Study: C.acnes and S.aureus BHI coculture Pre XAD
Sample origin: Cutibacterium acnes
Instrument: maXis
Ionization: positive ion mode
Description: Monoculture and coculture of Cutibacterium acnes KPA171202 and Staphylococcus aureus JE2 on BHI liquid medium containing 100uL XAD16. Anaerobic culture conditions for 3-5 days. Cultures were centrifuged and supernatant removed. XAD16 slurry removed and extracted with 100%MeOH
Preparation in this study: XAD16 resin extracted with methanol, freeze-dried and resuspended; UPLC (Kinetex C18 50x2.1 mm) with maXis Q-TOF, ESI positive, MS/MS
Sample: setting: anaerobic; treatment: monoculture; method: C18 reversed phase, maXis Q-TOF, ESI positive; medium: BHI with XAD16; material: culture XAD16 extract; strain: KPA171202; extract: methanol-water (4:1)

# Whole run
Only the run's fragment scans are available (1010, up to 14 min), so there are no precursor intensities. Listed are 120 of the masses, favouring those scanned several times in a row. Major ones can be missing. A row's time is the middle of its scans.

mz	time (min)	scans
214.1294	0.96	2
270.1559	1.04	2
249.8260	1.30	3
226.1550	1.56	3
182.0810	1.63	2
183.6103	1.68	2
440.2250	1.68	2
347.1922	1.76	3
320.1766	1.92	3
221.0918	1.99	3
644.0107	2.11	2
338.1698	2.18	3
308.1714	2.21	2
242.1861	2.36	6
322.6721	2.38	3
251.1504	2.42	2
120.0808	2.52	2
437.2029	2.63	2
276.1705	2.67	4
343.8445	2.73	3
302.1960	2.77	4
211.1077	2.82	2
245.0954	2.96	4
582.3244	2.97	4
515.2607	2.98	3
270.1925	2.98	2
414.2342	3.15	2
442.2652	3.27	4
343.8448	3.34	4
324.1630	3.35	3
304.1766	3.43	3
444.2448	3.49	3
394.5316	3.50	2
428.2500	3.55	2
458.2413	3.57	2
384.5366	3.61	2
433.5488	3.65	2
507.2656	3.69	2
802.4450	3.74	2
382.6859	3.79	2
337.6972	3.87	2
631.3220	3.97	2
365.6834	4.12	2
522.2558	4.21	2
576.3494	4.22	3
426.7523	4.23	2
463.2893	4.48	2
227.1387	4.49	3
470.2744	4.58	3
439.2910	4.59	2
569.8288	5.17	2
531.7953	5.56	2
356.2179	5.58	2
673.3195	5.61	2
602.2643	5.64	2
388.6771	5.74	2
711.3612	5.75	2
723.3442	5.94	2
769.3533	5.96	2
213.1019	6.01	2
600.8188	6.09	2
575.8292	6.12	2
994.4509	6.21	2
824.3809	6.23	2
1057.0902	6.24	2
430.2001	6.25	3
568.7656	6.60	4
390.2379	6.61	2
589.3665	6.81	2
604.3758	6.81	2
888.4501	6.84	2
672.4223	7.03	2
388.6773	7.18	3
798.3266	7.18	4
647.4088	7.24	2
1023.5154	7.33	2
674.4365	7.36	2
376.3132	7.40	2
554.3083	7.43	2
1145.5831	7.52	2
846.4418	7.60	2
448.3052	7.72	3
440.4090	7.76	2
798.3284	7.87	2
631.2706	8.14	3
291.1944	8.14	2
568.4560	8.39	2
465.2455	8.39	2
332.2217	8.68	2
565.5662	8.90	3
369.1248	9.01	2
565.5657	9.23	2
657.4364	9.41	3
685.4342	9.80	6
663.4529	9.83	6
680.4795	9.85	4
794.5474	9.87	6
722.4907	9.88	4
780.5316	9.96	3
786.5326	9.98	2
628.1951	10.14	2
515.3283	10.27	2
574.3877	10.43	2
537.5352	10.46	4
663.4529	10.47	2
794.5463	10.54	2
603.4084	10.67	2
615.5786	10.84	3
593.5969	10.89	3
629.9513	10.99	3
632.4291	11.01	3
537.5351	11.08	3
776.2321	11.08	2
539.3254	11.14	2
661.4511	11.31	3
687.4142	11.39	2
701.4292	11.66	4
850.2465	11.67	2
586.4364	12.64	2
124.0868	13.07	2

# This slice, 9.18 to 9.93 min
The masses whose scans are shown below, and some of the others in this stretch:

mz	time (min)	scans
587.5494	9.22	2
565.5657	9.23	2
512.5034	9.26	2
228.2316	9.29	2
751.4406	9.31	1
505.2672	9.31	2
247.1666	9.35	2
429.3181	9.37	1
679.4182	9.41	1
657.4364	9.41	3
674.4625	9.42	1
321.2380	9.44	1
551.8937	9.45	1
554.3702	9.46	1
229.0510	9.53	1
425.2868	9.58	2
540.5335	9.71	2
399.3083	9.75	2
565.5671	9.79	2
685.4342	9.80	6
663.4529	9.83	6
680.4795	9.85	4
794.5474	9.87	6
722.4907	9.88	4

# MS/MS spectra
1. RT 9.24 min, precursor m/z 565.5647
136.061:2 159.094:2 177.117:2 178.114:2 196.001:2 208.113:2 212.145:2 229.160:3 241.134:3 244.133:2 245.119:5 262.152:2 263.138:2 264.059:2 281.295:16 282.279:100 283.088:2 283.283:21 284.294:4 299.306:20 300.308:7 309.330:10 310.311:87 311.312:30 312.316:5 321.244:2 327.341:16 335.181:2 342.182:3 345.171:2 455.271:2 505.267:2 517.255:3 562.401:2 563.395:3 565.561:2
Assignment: Likely N-[2-(hexadecanoylamino)ethyl]octadecanamide, CCCCCCCCCCCCCCCCCC(=O)NCCNC(=O)CCCCCCCCCCCCCCC or a close isomer (C36H72N2O2, [M+H]+).

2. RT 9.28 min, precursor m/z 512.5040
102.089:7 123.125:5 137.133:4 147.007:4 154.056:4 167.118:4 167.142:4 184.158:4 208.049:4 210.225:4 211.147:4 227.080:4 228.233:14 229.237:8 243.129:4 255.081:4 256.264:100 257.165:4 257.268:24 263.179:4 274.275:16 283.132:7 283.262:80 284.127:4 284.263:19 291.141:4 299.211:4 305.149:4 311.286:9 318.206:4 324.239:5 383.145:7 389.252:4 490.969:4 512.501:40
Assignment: Ion formula C32H66NO3+; adduct and structure open. This scan alone may not settle the call. (p = 0.94).
Annotated peaks:
  167.142 C11H19O+
  256.264 C16H34NO+
  283.262 C18H35O2+
  512.501 C32H66NO3+ (precursor)

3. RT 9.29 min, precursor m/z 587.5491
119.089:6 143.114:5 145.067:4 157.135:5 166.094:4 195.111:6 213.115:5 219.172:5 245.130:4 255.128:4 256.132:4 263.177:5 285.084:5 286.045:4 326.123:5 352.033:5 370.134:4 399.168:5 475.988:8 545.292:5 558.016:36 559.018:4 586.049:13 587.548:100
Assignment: Comes out with scan 1, and the two masses fit one molecule, C36H72N2O2, as [M+H]+ there and [M+Na]+ here. So this ion is probably C36H72N2NaO2+.

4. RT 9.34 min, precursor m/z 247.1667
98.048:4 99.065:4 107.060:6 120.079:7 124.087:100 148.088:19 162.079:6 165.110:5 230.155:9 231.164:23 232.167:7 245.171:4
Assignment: Ion formula C12H19N6+; adduct and structure open. This scan alone may not settle the call. (p = 0.96).
Annotated peaks:
  107.060 C6H7N2+
  124.087 C6H10N3+

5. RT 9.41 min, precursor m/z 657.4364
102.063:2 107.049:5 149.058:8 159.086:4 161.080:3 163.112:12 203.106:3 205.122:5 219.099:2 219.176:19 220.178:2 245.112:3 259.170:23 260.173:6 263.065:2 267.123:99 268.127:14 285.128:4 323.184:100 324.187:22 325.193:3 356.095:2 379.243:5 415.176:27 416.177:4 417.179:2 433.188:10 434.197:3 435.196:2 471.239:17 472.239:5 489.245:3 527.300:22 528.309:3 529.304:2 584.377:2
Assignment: Tentatively CC(C)(C)c1cc(CCC(=O)OCC(CO)(CO)COC(=O)CCc2cc(C(C)(C)C)c(O)c(C(C)(C)C)c2)cc(C(C)(C)C)c1O (C39H60O8, [M+H]+). (p = 0.64). Likely class: Benzene and substituted derivatives.
Annotated peaks:
  107.049 C7H7O+
  163.112 C11H15O+
  205.122 C13H17O2+
  267.123 C14H19O5+
  323.184 C18H27O5+
  415.176 C23H27O7+
  471.239 C27H35O7+
  527.300 C31H43O7+
Ranked candidates for C39H60O8 [M+H]+:
  0.64 CC(C)(C)c1cc(CCC(=O)OCC(CO)(CO)COC(=O)CCc2cc(C(C)(C)C)c(O)c(C(C)(C)C)c2)cc(C(C)(C)C)c1O
  0.07 CC(C)(C)c1cc(CCC(=O)OCC(C)(COC(=O)CCc2cc(C(C)(C)C)c(O)c(C(C)(C)C)c2)C(O)O)cc(C(C)(C)C)c1O
  0.29 other

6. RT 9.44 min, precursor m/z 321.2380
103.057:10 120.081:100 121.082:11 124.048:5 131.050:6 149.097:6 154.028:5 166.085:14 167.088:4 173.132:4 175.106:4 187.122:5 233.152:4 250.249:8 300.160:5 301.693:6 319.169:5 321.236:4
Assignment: Fragments with one fitting formula: 120.081 C8H10N+. Possible markers: 120.081 (phenylalanine immonium). Ranked ion formulas (unconfirmed): C15H33N2O5+ 0.12. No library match.

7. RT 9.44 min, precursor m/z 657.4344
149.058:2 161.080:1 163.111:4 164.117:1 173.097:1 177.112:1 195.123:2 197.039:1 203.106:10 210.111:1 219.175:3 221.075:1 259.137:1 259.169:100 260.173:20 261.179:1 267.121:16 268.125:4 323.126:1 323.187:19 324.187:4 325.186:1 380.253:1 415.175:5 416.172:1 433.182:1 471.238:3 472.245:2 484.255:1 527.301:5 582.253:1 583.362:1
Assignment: Likely formula C39H60O8 ([M+H]+, ion C39H61O8+). (p = 0.77).
Annotated peaks:
  163.111 C11H15O+
  203.106 C13H15O2+
  259.169 C17H23O2+
  415.175 C23H27O7+
  527.301 C31H43O7+
Ranked candidates for C39H60O8 [M+H]+:
  0.45 CC(C)(C)c1cc(CCC(=O)OCC(CO)(CO)COC(=O)CCc2cc(C(C)(C)C)c(O)c(C(C)(C)C)c2)cc(C(C)(C)C)c1O
  0.06 CC(C)(C)c1cc(CCC(=O)OCC(C)(COC(=O)CCc2cc(C(C)(C)C)c(O)c(C(C)(C)C)c2)C(O)O)cc(C(C)(C)C)c1O
  0.04 CC(C)(C)c1cc(CCC(=O)OCOCCCOCOC(=O)CCc2cc(C(C)(C)C)c(O)c(C(C)(C)C)c2)cc(C(C)(C)C)c1O
  0.45 other

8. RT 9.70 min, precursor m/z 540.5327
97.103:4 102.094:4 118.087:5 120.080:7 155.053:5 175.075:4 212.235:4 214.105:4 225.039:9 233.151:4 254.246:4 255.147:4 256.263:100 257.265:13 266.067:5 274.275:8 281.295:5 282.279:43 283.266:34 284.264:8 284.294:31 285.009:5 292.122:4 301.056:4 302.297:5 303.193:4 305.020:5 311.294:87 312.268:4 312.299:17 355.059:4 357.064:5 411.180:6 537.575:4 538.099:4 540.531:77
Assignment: Ion formula C34H70NO3+; adduct and structure open. (p = 0.99).
Annotated peaks:
  118.087 C5H12NO2+
  120.080 C8H10N+
  256.263 C16H34NO+
  282.279 C18H36NO+
  284.294 C18H38NO+
  311.294 C20H39O2+
  540.531 C34H70NO3+ (precursor)

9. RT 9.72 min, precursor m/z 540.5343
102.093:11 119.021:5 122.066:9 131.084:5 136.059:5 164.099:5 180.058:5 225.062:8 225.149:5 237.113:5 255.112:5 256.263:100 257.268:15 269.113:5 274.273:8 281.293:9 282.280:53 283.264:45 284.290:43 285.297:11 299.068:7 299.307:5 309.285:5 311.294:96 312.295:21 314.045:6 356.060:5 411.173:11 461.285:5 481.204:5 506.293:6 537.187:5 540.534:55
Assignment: Tentative composition C34H70NO3+. This scan alone may not settle the call. (p = 0.88).
Annotated peaks:
  256.263 C16H34NO+
  274.273 C16H36NO2+
  282.280 C18H36NO+
  311.294 C20H39O2+
  540.534 C34H70NO3+ (precursor)

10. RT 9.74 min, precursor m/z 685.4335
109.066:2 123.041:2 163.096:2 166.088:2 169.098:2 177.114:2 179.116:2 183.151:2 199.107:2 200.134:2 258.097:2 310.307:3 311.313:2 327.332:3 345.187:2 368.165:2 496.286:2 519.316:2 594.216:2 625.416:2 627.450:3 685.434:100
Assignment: Ion formula C42H63NaO4P+; adduct and structure open. This ion alone may not settle the call.

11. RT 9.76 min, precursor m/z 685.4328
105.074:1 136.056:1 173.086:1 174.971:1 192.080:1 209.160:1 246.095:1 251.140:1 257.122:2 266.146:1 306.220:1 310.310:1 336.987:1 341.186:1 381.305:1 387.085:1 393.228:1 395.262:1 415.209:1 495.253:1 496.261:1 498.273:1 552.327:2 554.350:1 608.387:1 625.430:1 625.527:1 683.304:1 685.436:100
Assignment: Tentative composition C42H63NaO4P+. This ion alone may not settle the call.

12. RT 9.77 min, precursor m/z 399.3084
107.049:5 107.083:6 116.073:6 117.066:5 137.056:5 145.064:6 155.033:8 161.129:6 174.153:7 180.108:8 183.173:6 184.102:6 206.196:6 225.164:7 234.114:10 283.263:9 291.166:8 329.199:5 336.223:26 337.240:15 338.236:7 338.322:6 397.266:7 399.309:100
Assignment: Fragments with one fitting formula: 117.066 C4H9N2O2+, 107.049 C7H7O+. Formula: undetermined. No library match.

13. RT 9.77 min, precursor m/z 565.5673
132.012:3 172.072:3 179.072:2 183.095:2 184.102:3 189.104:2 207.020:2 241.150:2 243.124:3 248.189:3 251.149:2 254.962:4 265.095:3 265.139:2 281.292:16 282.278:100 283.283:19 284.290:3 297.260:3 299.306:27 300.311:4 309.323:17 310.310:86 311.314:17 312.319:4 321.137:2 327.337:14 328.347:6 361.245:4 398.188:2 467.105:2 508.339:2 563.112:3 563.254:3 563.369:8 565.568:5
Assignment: Tentative composition C36H73N2O2+. This scan alone may not settle the call. (p = 0.72).
Annotated peaks:
  282.278 C18H36NO+
  299.306 C18H39N2O+
  310.310 C20H40NO+
  327.337 C20H43N2O+
  565.568 C36H73N2O2+ (precursor)
Ranked candidates for C36H72N2O2 [M+H]+:
  0.48 N-[2-(hexadecanoylamino)ethyl]octadecanamide, CCCCCCCCCCCCCCCCCC(=O)NCCNC(=O)CCCCCCCCCCCCCCC
  0.52 other

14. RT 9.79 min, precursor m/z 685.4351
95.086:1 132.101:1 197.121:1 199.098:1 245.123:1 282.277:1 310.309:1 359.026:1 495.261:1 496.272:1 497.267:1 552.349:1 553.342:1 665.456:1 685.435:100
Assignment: Tentative composition C42H63NaO4P+. This ion alone may not settle the call.

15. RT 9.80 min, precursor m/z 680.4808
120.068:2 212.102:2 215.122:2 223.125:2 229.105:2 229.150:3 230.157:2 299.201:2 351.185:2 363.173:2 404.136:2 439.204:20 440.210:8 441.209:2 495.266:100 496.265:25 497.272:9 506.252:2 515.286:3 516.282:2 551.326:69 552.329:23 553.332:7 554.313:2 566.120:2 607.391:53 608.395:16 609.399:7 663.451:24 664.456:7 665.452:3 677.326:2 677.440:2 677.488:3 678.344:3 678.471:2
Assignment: [M+NH4]+ of C42H63O4P, probably Tris(2,4-di-tert-butylphenyl)phosphate, CC(C)(C)c1ccc(OP(=O)(Oc2ccc(C(C)(C)C)cc2C(C)(C)C)Oc2ccc(C(C)(C)C)cc2C(C)(C)C)c(C(C)(C)C)c1. (p = 0.79). Likely class: Organic phosphoric acids and derivatives.
Annotated peaks:
  439.204 C26H32O4P+
  495.266 C30H40O4P+
  551.326 C34H48O4P+
  607.391 C38H56O4P+ (loss of C4H11N)
  663.451 C42H64O4P+ (loss of NH3)
Ranked candidates for C42H63O4P [M+NH4]+:
  0.79 Tris(2,4-di-tert-butylphenyl)phosphate, CC(C)(C)c1ccc(OP(=O)(Oc2ccc(C(C)(C)C)cc2C(C)(C)C)Oc2ccc(C(C)(C)C)cc2C(C)(C)C)c(C(C)(C)C)c1
  0.21 other

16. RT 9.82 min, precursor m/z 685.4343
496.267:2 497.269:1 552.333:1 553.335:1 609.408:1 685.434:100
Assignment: Comes out with scan 15, and the two masses fit one molecule, C42H63O4P, as [M+NH4]+ there and [M+Na]+ here. That would make the ion C42H63NaO4P+.

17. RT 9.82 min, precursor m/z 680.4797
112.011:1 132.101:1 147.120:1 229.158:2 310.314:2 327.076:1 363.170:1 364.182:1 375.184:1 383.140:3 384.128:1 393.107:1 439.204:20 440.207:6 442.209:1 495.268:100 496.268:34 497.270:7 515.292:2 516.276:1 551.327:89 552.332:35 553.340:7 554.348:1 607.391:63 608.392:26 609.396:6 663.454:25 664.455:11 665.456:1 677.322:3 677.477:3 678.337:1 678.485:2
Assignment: Ion formula C42H67NO4P+; adduct and structure open.

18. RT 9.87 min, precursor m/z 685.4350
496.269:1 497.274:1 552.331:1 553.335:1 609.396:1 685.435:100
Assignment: Elutes with scan 15, and together they fit one molecule, C42H63O4P, as [M+NH4]+ there and [M+Na]+ here. The ion is then C42H63NaO4P+.

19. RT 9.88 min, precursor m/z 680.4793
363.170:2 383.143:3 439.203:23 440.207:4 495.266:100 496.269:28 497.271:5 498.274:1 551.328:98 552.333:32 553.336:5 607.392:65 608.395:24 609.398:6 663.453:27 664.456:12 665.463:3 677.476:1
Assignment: [M+NH4]+ of C42H63O4P, probably Tris(2,4-di-tert-butylphenyl)phosphate, CC(C)(C)c1ccc(OP(=O)(Oc2ccc(C(C)(C)C)cc2C(C)(C)C)Oc2ccc(C(C)(C)C)cc2C(C)(C)C)c(C(C)(C)C)c1. (p = 0.80).
Annotated peaks:
  439.203 C26H32O4P+
  495.266 C30H40O4P+
  551.328 C34H48O4P+
  607.392 C38H56O4P+ (loss of C4H11N)
  663.453 C42H64O4P+ (loss of NH3)
Ranked candidates for C42H63O4P [M+NH4]+:
  0.80 Tris(2,4-di-tert-butylphenyl)phosphate, CC(C)(C)c1ccc(OP(=O)(Oc2ccc(C(C)(C)C)cc2C(C)(C)C)Oc2ccc(C(C)(C)C)cc2C(C)(C)C)c(C(C)(C)C)c1
  0.20 other

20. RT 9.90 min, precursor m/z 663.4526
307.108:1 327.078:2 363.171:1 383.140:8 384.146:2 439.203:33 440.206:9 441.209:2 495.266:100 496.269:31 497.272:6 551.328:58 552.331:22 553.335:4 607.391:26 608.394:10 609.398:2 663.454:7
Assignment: Comes out with scan 15, and the two masses fit one molecule, C42H63O4P, as [M+NH4]+ there and [M+H]+ here. Tris(2,4-di-tert-butylphenyl)phosphate, C42H63O4P, [M+H]+, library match (level 2). SMILES c1(OP(=O)(Oc2ccc(C(C)(C)C)cc2C(C)(C)C)Oc2ccc(C(C)(C)C)cc2C(C)(C)C)ccc(C(C)(C)C)cc1C(C)(C)C.
Annotated peaks:
  327.078 C18H16O4P+
  383.140 C22H24O4P+
  439.203 C26H32O4P+
  495.266 C30H40O4P+
  551.328 C34H48O4P+
  607.391 C38H56O4P+ (loss of C4H8)
  663.454 C42H64O4P+ (precursor)

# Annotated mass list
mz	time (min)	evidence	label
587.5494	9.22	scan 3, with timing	probably [M+Na]+ of the molecule that gives 565.5657 (likely N-[2-(hexadecanoylamino)ethyl]octadecanamide or an isomer), usually a lab contaminant
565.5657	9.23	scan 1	likely N-[2-(hexadecanoylamino)ethyl]octadecanamide or an isomer, C36H72N2O2 [M+H]+, usually a lab contaminant
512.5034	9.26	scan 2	probably C32H66NO3+
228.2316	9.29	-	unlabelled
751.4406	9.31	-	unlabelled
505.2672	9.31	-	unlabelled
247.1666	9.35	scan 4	probably C12H19N6+
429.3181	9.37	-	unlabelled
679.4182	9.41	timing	probably [M+Na]+ of the molecule that gives 657.4364 (C39H60O8), usually a lab contaminant
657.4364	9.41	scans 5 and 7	tentatively CC(C)(C)c1cc(CCC(=O)OCC(CO)(CO)COC(=O)CCc2cc(C(C)(C)C)c(O)c(C(C)(C)C)c2)cc(C(C)(C)C)c1O, C39H60O8 [M+H]+, usually a lab contaminant
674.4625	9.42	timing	probably [M+NH4]+ of the molecule that gives 657.4364 (C39H60O8), usually a lab contaminant
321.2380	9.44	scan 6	unlabelled
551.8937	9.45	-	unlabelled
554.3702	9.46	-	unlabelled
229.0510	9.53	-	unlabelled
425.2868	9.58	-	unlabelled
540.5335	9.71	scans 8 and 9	C34H70NO3+
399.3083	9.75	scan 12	unlabelled
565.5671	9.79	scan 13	tentatively C36H73N2O2+
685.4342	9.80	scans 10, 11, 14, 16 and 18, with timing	probably [M+Na]+ of the molecule that gives 663.4529 (putatively Tris(2,4-di-tert-butylphenyl)phosphate), usually a lab contaminant
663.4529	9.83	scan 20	putatively Tris(2,4-di-tert-butylphenyl)phosphate, C42H63O4P [M+H]+, usually a lab contaminant
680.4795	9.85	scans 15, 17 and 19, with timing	probably [M+NH4]+ of the molecule that gives 663.4529 (putatively Tris(2,4-di-tert-butylphenyl)phosphate), usually a lab contaminant
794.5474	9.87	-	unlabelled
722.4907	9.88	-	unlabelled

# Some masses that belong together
- At 9.23 min, 2 masses probably come from one molecule, likely N-[2-(hexadecanoylamino)ethyl]octadecanamide or an isomer (C36H72N2O2), usually a lab contaminant: 565.5657 [M+H]+ and 587.5494 [M+Na]+.
- At 9.41 min, 3 masses probably come from one molecule, tentatively CC(C)(C)c1cc(CCC(=O)OCC(CO)(CO)COC(=O)CCc2cc(C(C)(C)C)c(O)c(C(C)(C)C)c2)cc(C(C)(C)C)c1O (C39H60O8), usually a lab contaminant: 657.4364 [M+H]+, 679.4182 [M+Na]+ and 674.4625 [M+NH4]+.
- At 9.83 min, 3 masses probably come from one molecule, putatively Tris(2,4-di-tert-butylphenyl)phosphate (C42H63O4P), usually a lab contaminant: 663.4529 [M+H]+, 685.4342 [M+Na]+ and 680.4795 [M+NH4]+.